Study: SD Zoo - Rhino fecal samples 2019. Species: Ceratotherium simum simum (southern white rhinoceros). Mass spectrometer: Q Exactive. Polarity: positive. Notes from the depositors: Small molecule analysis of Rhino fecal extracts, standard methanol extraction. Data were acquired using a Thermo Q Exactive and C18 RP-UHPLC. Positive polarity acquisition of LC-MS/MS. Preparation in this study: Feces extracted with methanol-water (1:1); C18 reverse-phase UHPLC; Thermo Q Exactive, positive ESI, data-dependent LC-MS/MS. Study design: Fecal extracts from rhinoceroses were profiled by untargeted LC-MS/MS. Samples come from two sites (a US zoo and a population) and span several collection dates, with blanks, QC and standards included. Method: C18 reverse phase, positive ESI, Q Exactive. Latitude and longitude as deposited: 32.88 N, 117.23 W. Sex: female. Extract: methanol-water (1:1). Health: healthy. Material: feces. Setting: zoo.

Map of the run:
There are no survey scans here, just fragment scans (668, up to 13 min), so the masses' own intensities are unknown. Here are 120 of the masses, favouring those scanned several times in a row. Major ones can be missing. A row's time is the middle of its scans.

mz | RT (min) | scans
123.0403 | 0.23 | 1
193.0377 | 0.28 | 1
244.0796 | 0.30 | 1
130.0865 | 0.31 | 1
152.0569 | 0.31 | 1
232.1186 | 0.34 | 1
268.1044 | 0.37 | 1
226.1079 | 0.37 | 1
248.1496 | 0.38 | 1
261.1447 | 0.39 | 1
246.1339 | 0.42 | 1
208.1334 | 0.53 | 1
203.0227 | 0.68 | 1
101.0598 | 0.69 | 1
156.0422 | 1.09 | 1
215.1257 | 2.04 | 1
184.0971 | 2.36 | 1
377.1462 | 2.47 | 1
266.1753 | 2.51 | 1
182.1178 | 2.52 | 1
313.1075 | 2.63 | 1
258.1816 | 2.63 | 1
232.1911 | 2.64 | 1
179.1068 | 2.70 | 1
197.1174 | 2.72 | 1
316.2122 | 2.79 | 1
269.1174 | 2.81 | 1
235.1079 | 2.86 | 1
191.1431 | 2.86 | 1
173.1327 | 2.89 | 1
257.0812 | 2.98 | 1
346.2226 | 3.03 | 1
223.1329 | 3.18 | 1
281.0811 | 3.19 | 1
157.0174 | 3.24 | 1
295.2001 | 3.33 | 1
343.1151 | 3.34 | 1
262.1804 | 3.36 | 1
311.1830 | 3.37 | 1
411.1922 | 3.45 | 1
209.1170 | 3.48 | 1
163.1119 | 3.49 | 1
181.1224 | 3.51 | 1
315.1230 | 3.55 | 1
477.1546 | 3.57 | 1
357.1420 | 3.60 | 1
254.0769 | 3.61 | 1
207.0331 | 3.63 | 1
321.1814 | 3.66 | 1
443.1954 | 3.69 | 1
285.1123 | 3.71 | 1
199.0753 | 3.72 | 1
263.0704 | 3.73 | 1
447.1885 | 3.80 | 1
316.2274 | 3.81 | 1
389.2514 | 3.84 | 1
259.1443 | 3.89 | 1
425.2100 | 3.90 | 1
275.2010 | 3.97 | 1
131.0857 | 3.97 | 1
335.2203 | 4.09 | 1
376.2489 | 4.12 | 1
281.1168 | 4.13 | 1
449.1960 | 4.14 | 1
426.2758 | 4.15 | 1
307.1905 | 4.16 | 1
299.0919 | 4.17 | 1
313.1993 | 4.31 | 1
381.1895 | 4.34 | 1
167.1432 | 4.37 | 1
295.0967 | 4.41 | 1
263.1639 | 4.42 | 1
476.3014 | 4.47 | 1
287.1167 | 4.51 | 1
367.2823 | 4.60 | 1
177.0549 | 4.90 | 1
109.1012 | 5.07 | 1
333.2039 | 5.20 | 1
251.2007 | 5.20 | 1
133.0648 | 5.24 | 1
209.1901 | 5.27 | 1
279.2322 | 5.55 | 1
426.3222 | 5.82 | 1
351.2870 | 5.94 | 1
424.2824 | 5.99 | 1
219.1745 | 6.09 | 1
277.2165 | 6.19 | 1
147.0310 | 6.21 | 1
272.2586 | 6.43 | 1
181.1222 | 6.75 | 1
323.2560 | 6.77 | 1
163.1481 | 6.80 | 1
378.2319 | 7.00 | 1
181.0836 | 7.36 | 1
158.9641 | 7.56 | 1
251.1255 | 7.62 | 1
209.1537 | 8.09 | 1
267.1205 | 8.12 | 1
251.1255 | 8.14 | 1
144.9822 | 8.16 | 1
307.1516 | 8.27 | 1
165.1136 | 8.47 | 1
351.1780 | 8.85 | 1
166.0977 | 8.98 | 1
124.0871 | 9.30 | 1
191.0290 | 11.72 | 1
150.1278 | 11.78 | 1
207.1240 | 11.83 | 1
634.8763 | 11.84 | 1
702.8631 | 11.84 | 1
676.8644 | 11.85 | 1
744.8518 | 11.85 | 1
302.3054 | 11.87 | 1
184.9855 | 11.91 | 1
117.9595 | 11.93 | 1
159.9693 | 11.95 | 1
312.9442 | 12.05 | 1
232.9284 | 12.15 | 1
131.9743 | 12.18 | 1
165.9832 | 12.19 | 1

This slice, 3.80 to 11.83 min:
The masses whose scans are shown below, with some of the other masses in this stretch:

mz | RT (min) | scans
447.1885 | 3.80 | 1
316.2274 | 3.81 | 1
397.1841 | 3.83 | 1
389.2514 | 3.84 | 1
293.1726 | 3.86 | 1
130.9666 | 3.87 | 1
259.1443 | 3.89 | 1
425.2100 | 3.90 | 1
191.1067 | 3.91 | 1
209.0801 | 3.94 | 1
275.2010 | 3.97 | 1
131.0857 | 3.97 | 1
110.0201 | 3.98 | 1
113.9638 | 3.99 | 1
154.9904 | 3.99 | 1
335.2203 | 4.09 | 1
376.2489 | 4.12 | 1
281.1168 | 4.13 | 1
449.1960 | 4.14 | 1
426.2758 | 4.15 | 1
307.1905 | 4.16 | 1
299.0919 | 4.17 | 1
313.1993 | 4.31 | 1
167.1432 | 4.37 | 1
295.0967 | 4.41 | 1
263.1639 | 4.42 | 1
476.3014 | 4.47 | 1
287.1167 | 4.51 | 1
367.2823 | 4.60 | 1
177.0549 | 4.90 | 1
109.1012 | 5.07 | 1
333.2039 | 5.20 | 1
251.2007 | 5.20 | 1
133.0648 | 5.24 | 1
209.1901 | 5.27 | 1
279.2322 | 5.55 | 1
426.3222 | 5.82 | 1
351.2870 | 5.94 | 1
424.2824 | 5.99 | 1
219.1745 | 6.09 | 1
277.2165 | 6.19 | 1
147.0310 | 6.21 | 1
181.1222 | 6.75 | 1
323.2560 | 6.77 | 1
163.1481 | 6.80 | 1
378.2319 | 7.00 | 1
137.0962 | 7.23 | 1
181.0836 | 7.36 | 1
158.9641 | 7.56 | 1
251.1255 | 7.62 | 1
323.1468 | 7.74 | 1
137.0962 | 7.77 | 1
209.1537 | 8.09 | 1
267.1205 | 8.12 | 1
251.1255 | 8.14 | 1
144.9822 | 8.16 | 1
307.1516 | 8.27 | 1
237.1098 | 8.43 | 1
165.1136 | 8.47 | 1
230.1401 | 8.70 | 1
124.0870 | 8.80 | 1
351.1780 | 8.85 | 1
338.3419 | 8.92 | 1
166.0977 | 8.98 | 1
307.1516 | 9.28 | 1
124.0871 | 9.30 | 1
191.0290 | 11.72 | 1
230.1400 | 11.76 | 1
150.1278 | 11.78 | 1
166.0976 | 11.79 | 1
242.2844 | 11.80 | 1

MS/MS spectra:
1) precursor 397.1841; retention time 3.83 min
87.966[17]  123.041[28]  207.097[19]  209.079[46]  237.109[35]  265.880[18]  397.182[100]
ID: Best ion formula, uncertain: C18H30NaO8+. A better scan would help confirm this.
Peak assignments:
m/z 123.041 C5H8NaO2+
m/z 209.079 C9H14NaO4+
m/z 237.109 C11H18NaO4+
m/z 397.182 C18H30NaO8+ (precursor)

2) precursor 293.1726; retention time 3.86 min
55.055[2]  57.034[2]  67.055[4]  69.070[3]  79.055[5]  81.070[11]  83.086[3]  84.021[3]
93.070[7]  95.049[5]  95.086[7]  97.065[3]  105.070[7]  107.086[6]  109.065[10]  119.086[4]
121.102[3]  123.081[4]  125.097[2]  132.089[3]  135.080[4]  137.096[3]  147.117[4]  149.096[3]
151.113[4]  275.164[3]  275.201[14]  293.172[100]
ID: Likely formula C15H26O4 ([M+Na]+, ion C15H26NaO4+).
Peak assignments:
m/z 55.055 C4H7+
m/z 57.034 C3H5O+
m/z 67.055 C5H7+
m/z 69.070 C5H9+
m/z 79.055 C6H7+
m/z 81.070 C6H9+
m/z 83.086 C6H11+
m/z 93.070 C7H9+
m/z 95.049 C6H7O+
m/z 95.086 C7H11+
m/z 97.065 C6H9O+
m/z 105.070 C8H9+
m/z 107.086 C8H11+
m/z 109.065 C7H9O+
m/z 119.086 C9H11+
m/z 121.102 C9H13+
m/z 123.081 C8H11O+
m/z 125.097 C8H13O+
m/z 135.080 C9H11O+
m/z 137.096 C9H13O+
m/z 147.117 C11H15+
m/z 149.096 C10H13O+
m/z 151.113 C10H15O+
m/z 293.172 C15H26NaO4+ (precursor)

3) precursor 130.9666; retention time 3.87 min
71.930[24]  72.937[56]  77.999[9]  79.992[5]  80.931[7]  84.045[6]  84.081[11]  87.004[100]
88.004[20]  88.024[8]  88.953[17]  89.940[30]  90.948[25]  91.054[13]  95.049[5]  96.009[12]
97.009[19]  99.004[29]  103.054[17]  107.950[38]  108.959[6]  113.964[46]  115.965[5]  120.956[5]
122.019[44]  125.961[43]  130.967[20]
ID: Likely iron adduct ion: FeC2H5NO2+.

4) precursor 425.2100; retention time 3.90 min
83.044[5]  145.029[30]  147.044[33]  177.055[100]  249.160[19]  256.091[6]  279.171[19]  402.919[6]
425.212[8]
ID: Formula candidates: C21H33N2O5S+ 0.11.

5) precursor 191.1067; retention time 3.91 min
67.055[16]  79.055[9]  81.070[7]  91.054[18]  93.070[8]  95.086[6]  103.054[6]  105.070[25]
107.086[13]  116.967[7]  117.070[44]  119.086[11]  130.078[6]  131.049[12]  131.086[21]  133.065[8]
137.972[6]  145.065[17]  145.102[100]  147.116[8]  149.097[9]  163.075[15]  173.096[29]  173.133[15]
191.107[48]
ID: [M+H]+ of C12H14O2, probably CCC=Cc1oc(O)c2c1CCC=C2.
Peak assignments:
m/z 67.055 C5H7+
m/z 79.055 C6H7+
m/z 81.070 C6H9+
m/z 91.054 C7H7+
m/z 93.070 C7H9+ (loss of C5H6O2)
m/z 95.086 C7H11+ (loss of C5H4O2)
m/z 103.054 C8H7+ (loss of C4H8O2)
m/z 105.070 C8H9+ (loss of C4H6O2)
m/z 107.086 C8H11+ (loss of C4H4O2)
m/z 117.070 C9H9+ (loss of C3H6O2)
m/z 119.086 C9H11+ (loss of C3H4O2)
m/z 131.049 C9H7O+ (loss of C3H8O)
m/z 131.086 C10H11+ (loss of C2H4O2)
m/z 133.065 C9H9O+ (loss of C3H6O)
m/z 145.065 C10H9O+ (loss of C2H6O)
m/z 145.102 C11H13+ (loss of CH2O2)
m/z 147.116 C11H15+ (loss of CO2)
m/z 149.097 C10H13O+ (loss of C2H2O)
m/z 163.075 C10H11O2+ (loss of C2H4)
m/z 173.096 C12H13O+ (loss of H2O)
m/z 191.107 C12H15O2+ (precursor)
Ranked candidates for C12H14O2 [M+H]+:
CCC=Cc1oc(O)c2c1CCC=C2 (0.71)
not listed (0.29)

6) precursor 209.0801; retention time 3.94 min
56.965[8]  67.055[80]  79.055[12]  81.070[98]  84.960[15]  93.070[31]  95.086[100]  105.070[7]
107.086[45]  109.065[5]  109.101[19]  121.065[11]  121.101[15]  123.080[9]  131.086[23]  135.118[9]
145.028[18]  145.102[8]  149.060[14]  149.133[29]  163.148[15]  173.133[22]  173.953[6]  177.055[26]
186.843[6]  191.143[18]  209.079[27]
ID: Precursor loses CH4O to 177.055, C2H4O2 to 149.060. Small ions: 131.086 C10H11+, 123.080 C8H11O+, 121.101 C9H13+, 121.065 C8H9O+, 109.101 C8H13+, 109.065 C7H9O+, 107.086 C8H11+, 105.070 C8H9+, 95.086 C7H11+, 93.070 C7H9+, 81.070 C6H9+, 79.055 C6H7+, 67.055 C5H7+.

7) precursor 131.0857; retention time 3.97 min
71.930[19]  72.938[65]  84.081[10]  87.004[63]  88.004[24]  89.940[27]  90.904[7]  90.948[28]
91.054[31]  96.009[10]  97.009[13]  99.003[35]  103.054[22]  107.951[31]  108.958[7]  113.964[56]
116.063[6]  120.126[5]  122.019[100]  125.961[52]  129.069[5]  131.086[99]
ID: Best ion formula, uncertain: C10H11+. Much of the strong signal is not assigned to this ion.

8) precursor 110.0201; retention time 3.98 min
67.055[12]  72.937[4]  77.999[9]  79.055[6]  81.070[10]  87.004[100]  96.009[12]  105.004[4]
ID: Not annotated.

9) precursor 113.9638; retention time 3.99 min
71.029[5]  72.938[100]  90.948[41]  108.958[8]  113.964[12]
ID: Likely iron adduct ion: FeC2H4NO+.

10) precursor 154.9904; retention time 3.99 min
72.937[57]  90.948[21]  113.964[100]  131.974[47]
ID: Likely inorganic or metal-containing ion.

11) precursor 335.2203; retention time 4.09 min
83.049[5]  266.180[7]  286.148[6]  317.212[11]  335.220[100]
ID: Best ion formula, uncertain: C18H32NaO4+. A better scan would help confirm this.

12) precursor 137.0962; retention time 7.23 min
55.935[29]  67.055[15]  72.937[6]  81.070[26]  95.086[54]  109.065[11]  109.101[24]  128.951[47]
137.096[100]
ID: Ion formula C9H13O+; adduct and structure open.
Peak assignments:
m/z 67.055 C5H7+ (loss of C4H6O)
m/z 81.070 C6H9+ (loss of C3H4O)
m/z 95.086 C7H11+ (loss of C2H2O)
m/z 109.065 C7H9O+ (loss of C2H4)
m/z 109.101 C8H13+ (loss of CO)
m/z 137.096 C9H13O+ (precursor)

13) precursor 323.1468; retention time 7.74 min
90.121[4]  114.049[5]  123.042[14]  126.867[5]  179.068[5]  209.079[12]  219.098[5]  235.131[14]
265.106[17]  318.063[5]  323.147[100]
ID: Likely formula C15H24O6 ([M+Na]+, ion C15H24NaO6+).
Peak assignments:
m/z 123.042 C5H8NaO2+
m/z 179.068 C8H12NaO3+
m/z 209.079 C9H14NaO4+
m/z 235.131 C12H20NaO3+ (loss of C3H4O3)
m/z 265.106 C12H18NaO5+ (loss of C3H6O)
m/z 323.147 C15H24NaO6+ (precursor)
Ranked candidates for C15H24O6 [M+Na]+:
C=CCOC1C(C2COC(C)(C)O2)OC2OC(C)(C)OC21 (0.06)
C=CCC1(O)C(C2COC(C)(C)O2)OC2OC(C)(C)OC21 (0.06)
C=CC1(O)C2OC(C)(C)OC2OC1(C)C1COC(C)(C)O1 (0.03)
not listed (0.85)

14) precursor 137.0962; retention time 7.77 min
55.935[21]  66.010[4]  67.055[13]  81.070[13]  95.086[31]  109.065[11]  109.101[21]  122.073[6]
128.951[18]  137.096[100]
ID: Ion formula C9H13O+; adduct and structure open.
Peak assignments:
m/z 66.010 C4H2O+•
m/z 67.055 C5H7+ (loss of C4H6O)
m/z 81.070 C6H9+ (loss of C3H4O)
m/z 95.086 C7H11+ (loss of C2H2O)
m/z 109.065 C7H9O+ (loss of C2H4)
m/z 109.101 C8H13+ (loss of CO)
m/z 122.073 C8H10O+•
m/z 137.096 C9H13O+ (precursor)

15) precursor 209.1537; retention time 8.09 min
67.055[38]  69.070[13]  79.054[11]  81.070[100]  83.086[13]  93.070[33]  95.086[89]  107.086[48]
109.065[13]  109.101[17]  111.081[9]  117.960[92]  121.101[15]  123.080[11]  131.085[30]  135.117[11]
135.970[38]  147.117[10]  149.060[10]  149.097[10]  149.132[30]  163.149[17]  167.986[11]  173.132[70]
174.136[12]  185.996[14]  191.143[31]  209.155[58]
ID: Ion formula C13H21O2+; adduct and structure open.
Peak assignments:
m/z 67.055 C5H7+
m/z 69.070 C5H9+
m/z 79.054 C6H7+
m/z 81.070 C6H9+
m/z 83.086 C6H11+
m/z 93.070 C7H9+
m/z 95.086 C7H11+
m/z 107.086 C8H11+
m/z 109.065 C7H9O+
m/z 109.101 C8H13+
m/z 111.081 C7H11O+ (loss of C6H10O)
m/z 121.101 C9H13+ (loss of C4H8O2)
m/z 123.080 C8H11O+ (loss of C5H10O)
m/z 131.085 C10H11+
m/z 135.117 C10H15+ (loss of C3H6O2)
m/z 147.117 C11H15+ (loss of C2H6O2)
m/z 149.097 C10H13O+ (loss of C3H8O)
m/z 149.132 C11H17+ (loss of C2H4O2)
m/z 163.149 C12H19+ (loss of CH2O2)
m/z 173.132 C13H17+ (loss of 2 H2O)
m/z 191.143 C13H19O+ (loss of H2O)
m/z 209.155 C13H21O2+ (precursor)

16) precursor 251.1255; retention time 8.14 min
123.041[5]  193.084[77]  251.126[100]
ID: Ion formula C12H20NaO4+; adduct and structure open.
Peak assignments:
m/z 123.041 C5H8NaO2+
m/z 193.084 C9H14NaO3+ (loss of C3H6O)
m/z 251.126 C12H20NaO4+ (precursor)

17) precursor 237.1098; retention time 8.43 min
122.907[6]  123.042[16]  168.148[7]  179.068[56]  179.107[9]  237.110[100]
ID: Ion formula C11H18NaO4+; adduct and structure open.
Peak assignments:
m/z 123.042 C5H8NaO2+
m/z 179.068 C8H12NaO3+ (loss of C3H6O)
m/z 179.107 C11H15O2+
m/z 237.110 C11H18NaO4+ (precursor)

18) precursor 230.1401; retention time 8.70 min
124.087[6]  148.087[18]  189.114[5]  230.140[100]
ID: Likely formula C12H15N5 ([M+H]+, ion C12H16N5+).
Peak assignments:
m/z 124.087 C6H10N3+
m/z 148.087 C8H10N3+ (loss of C4H6N2)
m/z 189.114 C10H13N4+ (loss of C2H3N)
m/z 230.140 C12H16N5+ (precursor)

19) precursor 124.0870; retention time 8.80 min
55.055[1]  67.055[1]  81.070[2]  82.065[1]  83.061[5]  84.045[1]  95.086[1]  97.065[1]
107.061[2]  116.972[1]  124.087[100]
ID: Ion formula C6H10N3+; adduct and structure open.
Peak assignments:
m/z 55.055 C4H7+ (loss of C2H3N3)
m/z 67.055 C5H7+ (loss of CH3N3)
m/z 82.065 C5H8N+ (loss of CH2N2)
m/z 83.061 C4H7N2+ (loss of C2H3N)
m/z 107.061 C6H7N2+ (loss of NH3)
m/z 124.087 C6H10N3+ (precursor)

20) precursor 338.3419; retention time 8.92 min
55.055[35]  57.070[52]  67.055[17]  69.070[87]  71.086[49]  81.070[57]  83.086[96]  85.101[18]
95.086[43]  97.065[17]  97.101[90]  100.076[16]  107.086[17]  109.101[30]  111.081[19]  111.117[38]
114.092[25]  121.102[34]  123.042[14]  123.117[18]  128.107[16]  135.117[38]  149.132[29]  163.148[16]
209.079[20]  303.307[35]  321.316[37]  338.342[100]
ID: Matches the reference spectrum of FA 22:1 amide: C22H43NO, ion [M+H]+.
Peak assignments:
m/z 55.055 C4H7+
m/z 57.070 C4H9+
m/z 67.055 C5H7+
m/z 69.070 C5H9+
m/z 71.086 C5H11+
m/z 81.070 C6H9+
m/z 83.086 C6H11+
m/z 85.101 C6H13+
m/z 95.086 C7H11+
m/z 97.065 C6H9O+
m/z 97.101 C7H13+
m/z 100.076 C5H10NO+
m/z 107.086 C8H11+
m/z 109.101 C8H13+
m/z 111.081 C7H11O+
m/z 111.117 C8H15+
m/z 114.092 C6H12NO+
m/z 121.102 C9H13+
m/z 123.117 C9H15+
m/z 128.107 C7H14NO+
m/z 135.117 C10H15+
m/z 149.132 C11H17+
m/z 163.148 C12H19+
m/z 321.316 C22H41O+ (loss of NH3)
m/z 338.342 C22H44NO+ (precursor)

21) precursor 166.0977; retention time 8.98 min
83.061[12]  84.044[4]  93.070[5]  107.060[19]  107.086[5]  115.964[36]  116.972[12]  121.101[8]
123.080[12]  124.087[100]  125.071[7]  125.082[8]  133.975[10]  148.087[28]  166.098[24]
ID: Likely formula C8H11N3O ([M+H]+, ion C8H12N3O+).
Peak assignments:
m/z 83.061 C4H7N2+ (loss of C4H5NO)
m/z 84.044 C4H6NO+ (loss of C4H6N2)
m/z 93.070 C7H9+ (loss of CH3N3O)
m/z 107.060 C6H7N2+ (loss of C2H5NO)
m/z 124.087 C6H10N3+ (loss of C2H2O)
m/z 125.071 C6H9N2O+ (loss of C2H3N)
m/z 148.087 C8H10N3+ (loss of H2O)
m/z 166.098 C8H12N3O+ (precursor)

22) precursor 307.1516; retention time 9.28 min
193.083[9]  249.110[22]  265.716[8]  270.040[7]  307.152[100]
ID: Ion formula C15H24NaO5+; adduct and structure open.
Peak assignments:
m/z 193.083 C9H14NaO3+
m/z 249.110 C12H18NaO4+ (loss of C3H6O)
m/z 307.152 C15H24NaO5+ (precursor)

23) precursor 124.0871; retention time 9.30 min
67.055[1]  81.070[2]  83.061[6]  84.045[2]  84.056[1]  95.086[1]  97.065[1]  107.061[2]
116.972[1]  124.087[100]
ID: Ion formula C6H10N3+; adduct and structure open.
Peak assignments:
m/z 67.055 C5H7+ (loss of CH3N3)
m/z 83.061 C4H7N2+ (loss of C2H3N)
m/z 84.056 C3H6N3+ (loss of C3H4)
m/z 107.061 C6H7N2+ (loss of NH3)
m/z 124.087 C6H10N3+ (precursor)

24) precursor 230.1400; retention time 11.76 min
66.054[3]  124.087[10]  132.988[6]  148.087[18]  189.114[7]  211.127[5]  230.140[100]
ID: Ion formula C12H16N5+; adduct and structure open.
Peak assignments:
m/z 124.087 C6H10N3+
m/z 148.087 C8H10N3+ (loss of C4H6N2)
m/z 189.114 C10H13N4+ (loss of C2H3N)
m/z 230.140 C12H16N5+ (precursor)

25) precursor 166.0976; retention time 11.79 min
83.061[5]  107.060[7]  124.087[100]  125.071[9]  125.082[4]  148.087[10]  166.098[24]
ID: Ion formula C8H12N3O+; adduct and structure open.
Peak assignments:
m/z 83.061 C4H7N2+ (loss of C4H5NO)
m/z 107.060 C6H7N2+ (loss of C2H5NO)
m/z 124.087 C6H10N3+ (loss of C2H2O)
m/z 125.071 C6H9N2O+ (loss of C2H3N)
m/z 148.087 C8H10N3+ (loss of H2O)
m/z 166.098 C8H12N3O+ (precursor)

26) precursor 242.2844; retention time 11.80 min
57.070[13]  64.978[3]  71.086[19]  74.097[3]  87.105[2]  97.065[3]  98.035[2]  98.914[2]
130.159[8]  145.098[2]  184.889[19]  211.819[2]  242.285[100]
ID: Ion formula C16H36N+; adduct and structure open.
Peak assignments:
m/z 57.070 C4H9+
m/z 71.086 C5H11+
m/z 74.097 C4H12N+
m/z 130.159 C8H20N+
m/z 242.285 C16H36N+ (precursor)

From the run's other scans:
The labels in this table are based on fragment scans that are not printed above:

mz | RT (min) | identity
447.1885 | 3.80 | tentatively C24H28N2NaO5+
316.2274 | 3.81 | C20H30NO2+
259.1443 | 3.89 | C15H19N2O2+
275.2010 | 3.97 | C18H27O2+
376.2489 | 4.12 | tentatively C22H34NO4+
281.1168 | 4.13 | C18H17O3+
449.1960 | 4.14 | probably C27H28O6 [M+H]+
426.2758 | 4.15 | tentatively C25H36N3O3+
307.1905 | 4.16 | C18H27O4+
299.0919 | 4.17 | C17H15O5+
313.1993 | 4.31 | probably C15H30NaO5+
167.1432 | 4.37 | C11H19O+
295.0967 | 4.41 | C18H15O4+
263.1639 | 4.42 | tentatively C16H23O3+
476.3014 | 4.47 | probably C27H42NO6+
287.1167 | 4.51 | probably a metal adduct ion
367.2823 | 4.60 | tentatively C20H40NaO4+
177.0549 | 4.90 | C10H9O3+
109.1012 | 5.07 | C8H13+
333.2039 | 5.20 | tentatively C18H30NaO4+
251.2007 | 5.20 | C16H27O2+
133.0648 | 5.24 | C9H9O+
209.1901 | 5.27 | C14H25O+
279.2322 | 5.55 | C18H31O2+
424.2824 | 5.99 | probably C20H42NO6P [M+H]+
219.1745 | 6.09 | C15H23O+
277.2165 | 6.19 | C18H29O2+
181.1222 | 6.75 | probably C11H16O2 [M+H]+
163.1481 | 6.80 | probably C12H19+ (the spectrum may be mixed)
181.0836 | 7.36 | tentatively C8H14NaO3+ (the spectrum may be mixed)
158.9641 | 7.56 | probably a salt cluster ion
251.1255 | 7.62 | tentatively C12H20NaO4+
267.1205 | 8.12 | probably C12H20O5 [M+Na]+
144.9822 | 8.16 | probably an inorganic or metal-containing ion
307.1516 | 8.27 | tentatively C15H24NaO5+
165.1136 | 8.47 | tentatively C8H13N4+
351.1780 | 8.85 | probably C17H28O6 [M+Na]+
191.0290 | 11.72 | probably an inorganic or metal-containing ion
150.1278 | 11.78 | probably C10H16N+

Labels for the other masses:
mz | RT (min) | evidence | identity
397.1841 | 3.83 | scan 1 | tentatively C18H30NaO8+
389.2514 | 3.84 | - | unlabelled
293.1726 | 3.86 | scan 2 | probably C15H26O4 [M+Na]+
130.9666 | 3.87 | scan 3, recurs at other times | probably an iron adduct ion (perhaps background, or a peak's tail)
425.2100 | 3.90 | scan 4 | unlabelled
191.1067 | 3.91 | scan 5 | likely CCC=Cc1oc(O)c2c1CCC=C2, C12H14O2 [M+H]+
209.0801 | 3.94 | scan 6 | unlabelled
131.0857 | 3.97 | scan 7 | tentatively C10H11+ (the spectrum may be mixed)
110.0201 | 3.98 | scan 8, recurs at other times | unlabelled (perhaps background, or a peak's tail)
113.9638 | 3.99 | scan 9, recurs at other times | probably an iron adduct ion (perhaps background, or a peak's tail)
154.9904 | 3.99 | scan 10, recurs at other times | probably an inorganic or metal-containing ion (perhaps background, or a peak's tail)
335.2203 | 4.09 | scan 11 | tentatively C18H32NaO4+
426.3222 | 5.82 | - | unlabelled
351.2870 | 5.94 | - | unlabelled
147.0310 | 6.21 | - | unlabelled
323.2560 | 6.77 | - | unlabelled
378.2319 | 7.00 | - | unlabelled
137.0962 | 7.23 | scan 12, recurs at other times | C9H13O+ (perhaps background, or a peak's tail)
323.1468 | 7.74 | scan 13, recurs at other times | probably C15H24O6 [M+Na]+ (perhaps background, or a peak's tail)
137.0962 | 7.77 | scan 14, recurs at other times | C9H13O+ (perhaps background, or a peak's tail)
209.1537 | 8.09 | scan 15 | C13H21O2+
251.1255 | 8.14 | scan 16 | C12H20NaO4+
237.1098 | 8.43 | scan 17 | C11H18NaO4+
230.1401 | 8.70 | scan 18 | probably C12H15N5 [M+H]+
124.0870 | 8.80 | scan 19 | C6H10N3+
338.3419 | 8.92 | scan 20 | putatively FA 22:1 amide, C22H43NO [M+H]+, usually a lab contaminant
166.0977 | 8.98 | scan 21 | probably C8H11N3O [M+H]+
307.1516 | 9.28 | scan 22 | C15H24NaO5+
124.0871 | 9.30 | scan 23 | C6H10N3+
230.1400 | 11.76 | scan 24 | C12H16N5+
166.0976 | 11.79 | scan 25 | C8H12N3O+
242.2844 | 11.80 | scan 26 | C16H36N+